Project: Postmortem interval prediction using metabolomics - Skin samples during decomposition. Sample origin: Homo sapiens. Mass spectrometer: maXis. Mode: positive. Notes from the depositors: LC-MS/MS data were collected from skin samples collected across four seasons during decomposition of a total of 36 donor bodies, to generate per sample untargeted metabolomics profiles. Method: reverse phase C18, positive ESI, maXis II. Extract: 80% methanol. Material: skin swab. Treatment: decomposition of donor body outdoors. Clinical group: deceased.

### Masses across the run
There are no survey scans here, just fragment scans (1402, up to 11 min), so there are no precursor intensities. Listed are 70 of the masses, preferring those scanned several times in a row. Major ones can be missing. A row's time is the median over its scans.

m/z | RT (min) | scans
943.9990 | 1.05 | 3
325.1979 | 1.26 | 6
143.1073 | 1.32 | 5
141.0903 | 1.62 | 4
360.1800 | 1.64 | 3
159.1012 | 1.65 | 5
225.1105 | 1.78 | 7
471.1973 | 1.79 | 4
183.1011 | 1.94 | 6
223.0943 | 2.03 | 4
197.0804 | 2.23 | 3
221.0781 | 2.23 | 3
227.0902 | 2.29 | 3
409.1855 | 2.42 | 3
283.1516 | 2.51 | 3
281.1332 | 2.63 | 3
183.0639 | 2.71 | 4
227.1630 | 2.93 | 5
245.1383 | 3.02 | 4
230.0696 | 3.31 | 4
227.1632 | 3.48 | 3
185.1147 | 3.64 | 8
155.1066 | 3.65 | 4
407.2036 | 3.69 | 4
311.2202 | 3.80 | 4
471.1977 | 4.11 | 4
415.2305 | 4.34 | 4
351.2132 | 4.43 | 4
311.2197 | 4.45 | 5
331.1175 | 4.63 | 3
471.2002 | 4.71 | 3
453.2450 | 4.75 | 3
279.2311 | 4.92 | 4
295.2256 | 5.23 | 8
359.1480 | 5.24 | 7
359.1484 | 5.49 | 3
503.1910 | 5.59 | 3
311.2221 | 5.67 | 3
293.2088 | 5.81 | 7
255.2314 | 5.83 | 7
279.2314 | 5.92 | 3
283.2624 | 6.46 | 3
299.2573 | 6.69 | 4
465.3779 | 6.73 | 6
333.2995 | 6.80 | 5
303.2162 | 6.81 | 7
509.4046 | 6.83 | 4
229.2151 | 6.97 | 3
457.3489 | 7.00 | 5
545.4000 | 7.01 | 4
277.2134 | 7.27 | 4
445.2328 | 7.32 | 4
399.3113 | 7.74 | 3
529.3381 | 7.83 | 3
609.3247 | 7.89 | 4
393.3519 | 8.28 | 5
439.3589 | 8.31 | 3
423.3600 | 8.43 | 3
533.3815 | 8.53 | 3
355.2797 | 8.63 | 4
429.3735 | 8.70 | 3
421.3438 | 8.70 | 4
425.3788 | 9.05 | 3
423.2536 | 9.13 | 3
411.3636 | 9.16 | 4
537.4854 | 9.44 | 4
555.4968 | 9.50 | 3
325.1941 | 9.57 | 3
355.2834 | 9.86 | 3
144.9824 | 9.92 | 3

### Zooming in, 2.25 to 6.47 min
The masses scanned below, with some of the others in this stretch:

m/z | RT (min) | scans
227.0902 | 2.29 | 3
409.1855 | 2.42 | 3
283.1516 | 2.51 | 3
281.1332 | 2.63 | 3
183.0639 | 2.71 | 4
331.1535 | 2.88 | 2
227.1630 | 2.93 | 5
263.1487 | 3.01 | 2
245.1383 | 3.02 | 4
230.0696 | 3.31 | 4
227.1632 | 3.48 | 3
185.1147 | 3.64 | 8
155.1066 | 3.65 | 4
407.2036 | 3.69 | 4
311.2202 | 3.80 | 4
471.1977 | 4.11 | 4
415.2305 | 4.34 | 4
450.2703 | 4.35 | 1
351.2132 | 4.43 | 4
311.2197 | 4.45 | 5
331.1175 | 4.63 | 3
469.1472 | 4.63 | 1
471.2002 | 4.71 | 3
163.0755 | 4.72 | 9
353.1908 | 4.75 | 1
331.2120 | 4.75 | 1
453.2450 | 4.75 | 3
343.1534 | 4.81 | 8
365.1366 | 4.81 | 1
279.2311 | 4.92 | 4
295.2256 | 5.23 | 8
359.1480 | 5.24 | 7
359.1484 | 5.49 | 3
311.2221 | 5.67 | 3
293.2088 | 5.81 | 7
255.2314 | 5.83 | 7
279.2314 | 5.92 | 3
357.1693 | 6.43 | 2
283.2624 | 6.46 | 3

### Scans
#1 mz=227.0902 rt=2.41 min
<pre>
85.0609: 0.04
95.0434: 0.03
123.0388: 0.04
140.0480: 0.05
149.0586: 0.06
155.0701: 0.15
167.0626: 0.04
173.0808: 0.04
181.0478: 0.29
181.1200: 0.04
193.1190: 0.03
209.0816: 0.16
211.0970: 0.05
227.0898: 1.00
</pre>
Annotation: Composition C11H15O5+; not identified further. (p = 0.91).
Ranked candidates for C11H14O5 [M+H]+:
- COc1cc(C(=O)CCO)cc(OC)c1O, p=0.18
- not listed, p=0.82
Fragment ions:
- 149.0586 = C9H9O2+ (loss of C2H6O3)
- 155.0701 = C8H11O3+ (loss of C3H4O2)
- 173.0808 = C8H13O4+ (loss of C3H2O)
- 181.0478 = C9H9O4+ (loss of C2H6O)
- 209.0816 = C11H13O4+ (loss of H2O)
- 227.0898 = C11H15O5+ (precursor)

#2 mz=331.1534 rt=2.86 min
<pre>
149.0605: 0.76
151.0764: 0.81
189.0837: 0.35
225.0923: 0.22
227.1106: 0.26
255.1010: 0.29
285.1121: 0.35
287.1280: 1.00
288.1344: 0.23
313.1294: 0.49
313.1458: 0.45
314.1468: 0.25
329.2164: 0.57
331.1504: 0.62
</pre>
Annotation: Ion C19H23O5+, likely [M+H]+ of C19H22O5; structure open. (p = 0.96).
Ranked candidates for C19H22O5 [M+H]+:
- Tetrahydrosappanone A Trimethyl Ether, COc1ccc2c(c1)OCC(Cc1ccc(OC)c(OC)c1)C2O, p=0.43
- not listed, p=0.57
Fragment ions:
- 149.0605 = C9H9O2+
- 151.0764 = C9H11O2+
- 225.0923 = C15H13O2+
- 255.1010 = C16H15O3+ (loss of C3H8O2)
- 285.1121 = C17H17O4+ (loss of C2H6O)
- 287.1280 = C17H19O4+ (loss of C2H4O)
- 313.1458 = C19H21O4+ (loss of H2O)
- 331.1504 = C19H23O5+ (precursor)

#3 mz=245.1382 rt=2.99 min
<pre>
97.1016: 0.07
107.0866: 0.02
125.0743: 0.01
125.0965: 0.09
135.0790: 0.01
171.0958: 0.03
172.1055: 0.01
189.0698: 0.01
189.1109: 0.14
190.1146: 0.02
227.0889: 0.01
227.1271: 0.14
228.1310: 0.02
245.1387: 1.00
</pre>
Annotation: Composition C12H21O5+; not identified further. (p = 1.00).
Fragment ions:
- 97.1016 = C7H13+
- 107.0866 = C8H11+
- 125.0965 = C8H13O+
- 135.0790 = C9H11O+
- 189.1109 = C9H17O4+ (loss of C3H4O)
- 227.1271 = C12H19O4+ (loss of H2O)
- 245.1387 = C12H21O5+ (precursor)

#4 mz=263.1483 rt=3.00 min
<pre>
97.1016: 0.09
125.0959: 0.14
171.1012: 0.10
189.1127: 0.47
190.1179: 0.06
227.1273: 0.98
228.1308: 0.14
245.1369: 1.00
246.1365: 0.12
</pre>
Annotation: A weak lead: MG 9:1;O2, C12H22O6, [M+H]+. (p = 0.51).
Fragment ions:
- 97.1016 = C7H13+
- 125.0959 = C8H13O+
- 171.1012 = C9H15O3+ (loss of C3H8O3)
- 189.1127 = C9H17O4+ (loss of C3H6O2)
- 227.1273 = C12H19O4+ (loss of 2 H2O)
- 245.1369 = C12H21O5+ (loss of H2O)

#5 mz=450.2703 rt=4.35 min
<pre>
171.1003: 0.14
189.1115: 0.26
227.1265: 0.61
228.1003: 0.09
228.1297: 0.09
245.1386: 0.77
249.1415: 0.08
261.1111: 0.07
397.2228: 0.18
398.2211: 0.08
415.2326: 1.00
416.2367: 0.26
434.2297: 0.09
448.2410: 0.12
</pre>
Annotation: Best ion formula, uncertain: C21H40NO9+.
Fragment ions:
- 171.1003 = C9H15O3+
- 189.1115 = C9H17O4+
- 227.1265 = C12H19O4+
- 228.1003 = C14H14NO2+
- 245.1386 = C12H21O5+
- 397.2228 = C21H33O7+ (loss of 2 H2O + NH3)
- 398.2211 = C20H32NO7+
- 415.2326 = C21H35O8+ (loss of H2O + NH3)

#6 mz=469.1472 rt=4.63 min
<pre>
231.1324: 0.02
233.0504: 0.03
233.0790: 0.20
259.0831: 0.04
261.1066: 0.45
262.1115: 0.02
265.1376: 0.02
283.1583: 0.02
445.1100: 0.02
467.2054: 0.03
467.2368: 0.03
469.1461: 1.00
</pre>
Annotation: Best ion formula, uncertain: C23H26NaO9+. Another ion of the same compound would help confirm this.

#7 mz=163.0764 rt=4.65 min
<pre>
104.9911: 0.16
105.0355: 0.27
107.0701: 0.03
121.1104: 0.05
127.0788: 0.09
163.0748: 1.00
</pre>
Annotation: Best ion formula, uncertain: C10H11O2+. A better scan would help confirm this.

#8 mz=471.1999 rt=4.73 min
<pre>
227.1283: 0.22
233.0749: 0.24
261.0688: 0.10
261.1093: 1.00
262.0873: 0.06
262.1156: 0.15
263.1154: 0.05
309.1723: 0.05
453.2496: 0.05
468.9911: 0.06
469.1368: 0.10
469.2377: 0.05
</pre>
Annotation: Ion C24H32NaO8+, likely [M+Na]+ of C24H32O8; structure open. A better scan would help confirm this. (p = 0.77).
Fragment ions:
- 227.1283 = C12H19O4+
- 261.1093 = C13H18NaO4+
- 263.1154 = C11H19O7+
- 309.1723 = C17H25O5+

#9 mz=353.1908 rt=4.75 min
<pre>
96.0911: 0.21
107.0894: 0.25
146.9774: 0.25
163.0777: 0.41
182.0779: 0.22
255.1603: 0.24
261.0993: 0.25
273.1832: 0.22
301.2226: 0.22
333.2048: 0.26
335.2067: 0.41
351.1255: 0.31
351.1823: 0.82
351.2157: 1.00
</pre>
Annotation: Best ion formula, uncertain: C17H30NaO6+. Another ion of the same compound would help confirm this.

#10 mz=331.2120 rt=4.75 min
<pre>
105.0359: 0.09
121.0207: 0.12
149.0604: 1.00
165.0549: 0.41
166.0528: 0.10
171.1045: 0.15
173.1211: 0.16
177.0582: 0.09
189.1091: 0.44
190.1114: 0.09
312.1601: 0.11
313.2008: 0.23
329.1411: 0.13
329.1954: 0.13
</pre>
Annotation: Ion C17H31O6+, likely [M+H]+ of C17H30O6; structure open. A better scan would help confirm this. (p = 0.91).
Fragment ions:
- 149.0604 = C9H9O2+
- 165.0549 = C9H9O3+
- 313.2008 = C17H29O5+ (loss of H2O)

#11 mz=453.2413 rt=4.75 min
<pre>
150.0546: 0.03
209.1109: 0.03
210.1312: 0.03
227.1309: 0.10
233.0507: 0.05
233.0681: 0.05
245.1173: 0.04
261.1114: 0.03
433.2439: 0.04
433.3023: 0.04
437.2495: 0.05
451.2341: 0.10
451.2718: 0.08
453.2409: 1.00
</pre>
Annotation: Unknown.

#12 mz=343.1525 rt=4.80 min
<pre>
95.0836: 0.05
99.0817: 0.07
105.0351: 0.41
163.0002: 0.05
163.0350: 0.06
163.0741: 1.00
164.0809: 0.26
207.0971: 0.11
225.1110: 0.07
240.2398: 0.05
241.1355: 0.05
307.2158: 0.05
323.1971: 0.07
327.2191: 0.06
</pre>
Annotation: [M+H]+ of C20H22O5; best candidate, uncertain: Di(propylene glycol) dibenzoate, CC(COCC(C)OC(=O)c1ccccc1)OC(=O)c1ccccc1. (p = 0.55). Likely class: Benzene and substituted derivatives.
Ranked candidates for C20H22O5 [M+H]+:
- Di(propylene glycol) dibenzoate, CC(COCC(C)OC(=O)c1ccccc1)OC(=O)c1ccccc1, p=0.55
- 2-(2-benzoyloxypropoxy)propyl benzoate, CC(COC(=O)c1ccccc1)OCC(C)OC(=O)c1ccccc1, p=0.07
- 3-(3-benzoyloxypropoxy)propyl benzoate, O=C(OCCCOCCCOC(=O)c1ccccc1)c1ccccc1, p=0.05
- not listed, p=0.33
Fragment ions:
- 99.0817 = C6H11O+
- 105.0351 = C7H5O+
- 163.0741 = C10H11O2+
- 225.1110 = C12H17O4+

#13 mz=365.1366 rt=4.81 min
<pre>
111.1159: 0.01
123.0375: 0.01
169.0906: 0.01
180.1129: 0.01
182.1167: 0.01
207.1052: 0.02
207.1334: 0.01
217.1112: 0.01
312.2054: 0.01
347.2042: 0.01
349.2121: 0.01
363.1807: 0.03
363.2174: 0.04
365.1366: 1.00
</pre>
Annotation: Composition C20H22NaO5+; not identified further. Another ion of the same compound would help confirm this.

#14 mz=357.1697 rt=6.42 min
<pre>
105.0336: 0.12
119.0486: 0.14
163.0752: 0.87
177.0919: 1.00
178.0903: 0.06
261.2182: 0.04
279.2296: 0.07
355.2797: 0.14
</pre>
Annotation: Ion C21H25O5+, likely [M+H]+ of C21H24O5; structure open. (p = 0.94).
Fragment ions:
- 105.0336 = C7H5O+
- 119.0486 = C8H7O+
- 163.0752 = C10H11O2+
- 177.0919 = C11H13O2+

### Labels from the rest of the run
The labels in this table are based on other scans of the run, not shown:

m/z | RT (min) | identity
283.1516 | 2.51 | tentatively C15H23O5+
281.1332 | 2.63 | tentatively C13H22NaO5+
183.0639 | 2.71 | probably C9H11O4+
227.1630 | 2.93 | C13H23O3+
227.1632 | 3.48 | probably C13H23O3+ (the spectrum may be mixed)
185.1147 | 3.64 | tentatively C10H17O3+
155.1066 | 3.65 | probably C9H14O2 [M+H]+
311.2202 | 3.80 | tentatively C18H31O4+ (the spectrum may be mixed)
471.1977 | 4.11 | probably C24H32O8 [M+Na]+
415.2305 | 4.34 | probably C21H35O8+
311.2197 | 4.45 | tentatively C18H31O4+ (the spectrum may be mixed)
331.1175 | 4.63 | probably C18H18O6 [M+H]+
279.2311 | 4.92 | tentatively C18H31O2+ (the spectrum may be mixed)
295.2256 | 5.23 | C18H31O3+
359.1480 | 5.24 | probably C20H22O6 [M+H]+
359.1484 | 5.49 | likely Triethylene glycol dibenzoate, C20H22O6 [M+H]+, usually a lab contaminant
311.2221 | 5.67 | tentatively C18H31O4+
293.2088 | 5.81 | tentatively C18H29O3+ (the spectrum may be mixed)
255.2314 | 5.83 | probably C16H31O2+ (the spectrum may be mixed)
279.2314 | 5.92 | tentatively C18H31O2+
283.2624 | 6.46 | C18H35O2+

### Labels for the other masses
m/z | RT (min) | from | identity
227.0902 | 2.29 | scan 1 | C11H15O5+
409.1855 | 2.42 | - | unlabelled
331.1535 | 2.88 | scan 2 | probably C19H22O5 [M+H]+
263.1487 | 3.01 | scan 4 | tentatively MG 9:1;O2, C12H22O6 [M+H]+
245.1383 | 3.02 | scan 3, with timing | probably [M+H-H2O]+ of the molecule that gives 263.1487 (tentatively MG 9:1;O2)
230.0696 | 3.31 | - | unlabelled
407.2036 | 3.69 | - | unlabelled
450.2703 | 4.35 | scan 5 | tentatively C21H40NO9+
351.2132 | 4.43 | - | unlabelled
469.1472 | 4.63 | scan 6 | tentatively C23H26NaO9+
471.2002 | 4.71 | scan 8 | probably C24H32O8 [M+Na]+
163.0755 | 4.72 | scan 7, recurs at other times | tentatively C10H11O2+ (perhaps background, or a peak's tail)
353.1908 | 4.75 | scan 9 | tentatively C17H30NaO6+
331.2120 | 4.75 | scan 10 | probably C17H30O6 [M+H]+
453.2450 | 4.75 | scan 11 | unlabelled
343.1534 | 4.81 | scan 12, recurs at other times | tentatively Di(propylene glycol) dibenzoate, C20H22O5 [M+H]+, usually a lab contaminant (perhaps background, or a peak's tail)
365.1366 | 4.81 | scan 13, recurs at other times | probably C20H22NaO5+ (perhaps background, or a peak's tail)
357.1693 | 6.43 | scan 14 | probably C21H24O5 [M+H]+

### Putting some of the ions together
- At 3.01 min, 2 masses probably come from one molecule, tentatively MG 9:1;O2 (C12H22O6): 263.1487 [M+H]+ and 245.1383 [M+H-H2O]+.